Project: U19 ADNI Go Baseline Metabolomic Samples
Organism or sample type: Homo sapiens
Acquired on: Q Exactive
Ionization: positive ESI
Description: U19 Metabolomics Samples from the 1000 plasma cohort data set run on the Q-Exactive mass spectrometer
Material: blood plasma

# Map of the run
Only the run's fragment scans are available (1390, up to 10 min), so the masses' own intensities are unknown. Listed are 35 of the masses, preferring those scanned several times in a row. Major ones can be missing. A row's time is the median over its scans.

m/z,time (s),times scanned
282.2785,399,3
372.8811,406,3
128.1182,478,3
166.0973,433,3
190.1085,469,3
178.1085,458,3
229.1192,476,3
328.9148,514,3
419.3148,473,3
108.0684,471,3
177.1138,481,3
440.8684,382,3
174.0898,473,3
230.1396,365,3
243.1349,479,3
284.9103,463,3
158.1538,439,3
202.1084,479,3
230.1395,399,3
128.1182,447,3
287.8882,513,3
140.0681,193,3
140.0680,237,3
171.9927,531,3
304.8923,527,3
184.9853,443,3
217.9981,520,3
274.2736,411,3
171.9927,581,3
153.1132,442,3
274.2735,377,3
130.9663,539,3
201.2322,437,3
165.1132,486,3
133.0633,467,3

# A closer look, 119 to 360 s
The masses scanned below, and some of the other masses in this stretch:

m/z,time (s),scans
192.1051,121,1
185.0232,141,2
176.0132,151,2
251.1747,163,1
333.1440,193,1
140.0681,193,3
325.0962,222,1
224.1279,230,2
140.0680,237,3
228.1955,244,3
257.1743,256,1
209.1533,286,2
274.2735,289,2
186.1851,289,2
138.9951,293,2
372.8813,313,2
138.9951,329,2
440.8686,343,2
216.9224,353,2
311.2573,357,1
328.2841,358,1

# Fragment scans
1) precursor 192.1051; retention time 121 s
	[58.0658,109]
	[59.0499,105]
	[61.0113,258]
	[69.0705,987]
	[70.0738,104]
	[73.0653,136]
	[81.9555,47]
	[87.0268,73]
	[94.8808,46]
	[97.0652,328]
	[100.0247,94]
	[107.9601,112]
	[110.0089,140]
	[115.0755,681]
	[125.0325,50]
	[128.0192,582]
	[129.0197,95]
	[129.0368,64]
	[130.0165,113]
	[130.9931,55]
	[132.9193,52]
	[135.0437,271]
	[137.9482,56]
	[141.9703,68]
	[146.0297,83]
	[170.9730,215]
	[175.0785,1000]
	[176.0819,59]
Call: Composition C8H18NO2S+; not identified further. (p = 1.00).
Assigned peaks:
58.0658 C3H8N+
59.0499 C3H7O+
61.0113 C2H5S+
69.0705 C5H9+
73.0653 C4H9O+
87.0268 C4H7S+
97.0652 C6H9O+
115.0755 C6H11O2+
129.0368 C6H9OS+
175.0785 C8H15O2S+
Chance of each structure for C8H17NO2S [M+H]+:
6-(2-aminoethylsulfanyl)hexanoic acid, NCCSCCCCCC(=O)O, p=0.44
not listed, p=0.56

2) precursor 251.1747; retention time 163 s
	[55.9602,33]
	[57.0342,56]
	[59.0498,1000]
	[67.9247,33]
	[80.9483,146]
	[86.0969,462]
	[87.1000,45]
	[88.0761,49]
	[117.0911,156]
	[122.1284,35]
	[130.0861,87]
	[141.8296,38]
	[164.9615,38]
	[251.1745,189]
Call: Composition C14H23N2O2+; not identified further. (p = 1.00).
Assigned peaks:
57.0342 C3H5O+
59.0498 C3H7O+
86.0969 C5H12N+
88.0761 C4H10NO+
117.0911 C6H13O2+
130.0861 C6H12NO2+
251.1745 C14H23N2O2+ (precursor)
Chance of each structure for C14H22N2O2 [M+H]+:
Lidocaine-N-Oxide, CC[N+]([O-])(CC)CC(=O)Nc1c(C)cccc1C, p=0.13
not listed, p=0.87

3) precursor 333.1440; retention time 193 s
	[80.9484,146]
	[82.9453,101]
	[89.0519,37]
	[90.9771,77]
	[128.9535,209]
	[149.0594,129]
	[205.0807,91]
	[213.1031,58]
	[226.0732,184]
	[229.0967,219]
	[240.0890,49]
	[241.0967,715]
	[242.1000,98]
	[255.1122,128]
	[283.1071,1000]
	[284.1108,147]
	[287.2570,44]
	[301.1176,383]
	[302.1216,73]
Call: Ion C17H21N2O5+, likely [M+H]+ of C17H20N2O5; structure open. (p = 0.95).
Assigned peaks:
149.0594 C9H9O2+
213.1031 C13H13N2O+
226.0732 C13H10N2O2+•
229.0967 C13H13N2O2+
241.0967 C14H13N2O2+
255.1122 C15H15N2O2+
283.1071 C16H15N2O3+
301.1176 C16H17N2O4+

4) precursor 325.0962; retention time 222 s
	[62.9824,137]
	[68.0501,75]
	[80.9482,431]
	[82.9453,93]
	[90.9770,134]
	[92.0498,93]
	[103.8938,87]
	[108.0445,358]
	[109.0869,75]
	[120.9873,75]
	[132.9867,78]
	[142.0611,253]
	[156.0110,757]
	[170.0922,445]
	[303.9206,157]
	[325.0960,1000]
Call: Ion C13H17N4O4S+, likely [M+H]+ of C13H16N4O4S; structure open. (p = 0.97). Likely class: Benzene and substituted derivatives.
Assigned peaks:
68.0501 C4H6N+
92.0498 C6H6N+
108.0445 C6H6NO+
142.0611 C5H8N3O2+
156.0110 C6H6NO2S+
170.0922 C7H12N3O2+
325.0960 C13H17N4O4S+ (precursor)
Chance of each structure for C13H16N4O4S [M+H]+:
CCOc1ncnc(NS(=O)(=O)c2ccc(N)cc2)c1OC, p=0.11
CCOc1cc(NS(=O)(=O)c2ccc(N)cc2)nc(OC)n1 (in silico), p=0.04
CCOc1nc(NS(=O)(=O)c2ccc(N)cc2)cc(OC)n1 (in silico), p=0.03
not listed, p=0.82

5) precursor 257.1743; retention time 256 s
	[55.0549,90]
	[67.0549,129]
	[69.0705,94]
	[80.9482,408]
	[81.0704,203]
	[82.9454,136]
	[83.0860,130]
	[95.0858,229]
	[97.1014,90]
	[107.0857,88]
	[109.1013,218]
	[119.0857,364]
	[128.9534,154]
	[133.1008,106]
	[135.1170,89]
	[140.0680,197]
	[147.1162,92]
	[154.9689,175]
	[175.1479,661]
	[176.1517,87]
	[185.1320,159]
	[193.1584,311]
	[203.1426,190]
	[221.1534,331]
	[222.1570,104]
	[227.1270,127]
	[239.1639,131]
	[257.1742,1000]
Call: Composition C14H25O4+; not identified further. Another ion of the same compound would help confirm this. (p = 0.96).
Assigned peaks:
55.0549 C4H7+
67.0549 C5H7+
69.0705 C5H9+
81.0704 C6H9+
83.0860 C6H11+
95.0858 C7H11+
97.1014 C7H13+
107.0857 C8H11+
109.1013 C8H13+
119.0857 C9H11+
133.1008 C10H13+
135.1170 C10H15+
147.1162 C11H15+
175.1479 C13H19+
185.1320 C14H17+
193.1584 C13H21O+
203.1426 C14H19O+
221.1534 C14H21O2+
227.1270 C12H19O4+
239.1639 C14H23O3+
257.1742 C14H25O4+ (precursor)

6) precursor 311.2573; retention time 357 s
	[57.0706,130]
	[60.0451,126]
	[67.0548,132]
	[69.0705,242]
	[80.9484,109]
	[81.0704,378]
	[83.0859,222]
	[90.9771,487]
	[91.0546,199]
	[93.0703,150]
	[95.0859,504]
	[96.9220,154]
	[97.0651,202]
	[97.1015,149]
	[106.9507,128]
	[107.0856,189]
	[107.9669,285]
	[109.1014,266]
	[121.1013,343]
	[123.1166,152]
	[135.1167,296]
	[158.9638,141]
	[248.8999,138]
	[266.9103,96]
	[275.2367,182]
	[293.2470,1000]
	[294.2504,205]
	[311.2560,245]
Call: Composition C19H35O3+; not identified further. (p = 0.98).
Assigned peaks:
57.0706 C4H9+
67.0548 C5H7+
69.0705 C5H9+
81.0704 C6H9+
83.0859 C6H11+
91.0546 C7H7+
93.0703 C7H9+
95.0859 C7H11+
97.0651 C6H9O+
97.1015 C7H13+
107.0856 C8H11+
109.1014 C8H13+
121.1013 C9H13+
123.1166 C9H15+
135.1167 C10H15+
275.2367 C19H31O+
293.2470 C19H33O2+
311.2560 C19H35O3+ (precursor)

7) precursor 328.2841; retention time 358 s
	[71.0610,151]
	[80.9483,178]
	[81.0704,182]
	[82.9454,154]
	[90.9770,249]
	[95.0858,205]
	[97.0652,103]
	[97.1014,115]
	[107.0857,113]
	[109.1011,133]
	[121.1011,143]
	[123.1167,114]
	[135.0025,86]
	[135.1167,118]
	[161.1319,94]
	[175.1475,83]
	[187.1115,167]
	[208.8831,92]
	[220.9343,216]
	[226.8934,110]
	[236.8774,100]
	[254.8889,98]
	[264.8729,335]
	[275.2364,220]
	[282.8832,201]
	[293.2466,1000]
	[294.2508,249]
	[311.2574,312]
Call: Ion C19H38NO3+, likely [M+NH4]+ of C19H34O3; structure open. (p = 0.97).
Assigned peaks:
81.0704 C6H9+
95.0858 C7H11+
97.0652 C6H9O+
97.1014 C7H13+
107.0857 C8H11+
109.1011 C8H13+
121.1011 C9H13+
123.1167 C9H15+
135.1167 C10H15+
161.1319 C12H17+
175.1475 C13H19+
275.2364 C19H31O+
293.2466 C19H33O2+
311.2574 C19H35O3+

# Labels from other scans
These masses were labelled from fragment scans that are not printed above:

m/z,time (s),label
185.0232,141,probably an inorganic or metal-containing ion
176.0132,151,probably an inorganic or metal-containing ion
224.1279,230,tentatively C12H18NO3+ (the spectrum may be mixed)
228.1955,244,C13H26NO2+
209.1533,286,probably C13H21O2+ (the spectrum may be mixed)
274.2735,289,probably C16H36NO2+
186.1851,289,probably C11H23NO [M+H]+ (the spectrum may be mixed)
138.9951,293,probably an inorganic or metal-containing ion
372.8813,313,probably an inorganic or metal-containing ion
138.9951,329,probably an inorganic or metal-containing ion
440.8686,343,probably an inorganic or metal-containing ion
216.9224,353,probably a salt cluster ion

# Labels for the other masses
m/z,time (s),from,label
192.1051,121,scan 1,C8H18NO2S+
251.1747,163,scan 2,C14H23N2O2+
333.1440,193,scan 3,probably C17H20N2O5 [M+H]+
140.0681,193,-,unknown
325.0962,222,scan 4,probably C13H16N4O4S [M+H]+
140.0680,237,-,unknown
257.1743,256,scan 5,probably C14H25O4+
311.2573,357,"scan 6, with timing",probably [M+H]+ of the molecule that gives 328.2841 (C19H34O3)
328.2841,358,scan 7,probably C19H34O3 [M+NH4]+

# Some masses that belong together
- At 358 s, 2 masses probably come from one molecule, C19H34O3: 328.2841 [M+NH4]+ and 311.2573 [M+H]+.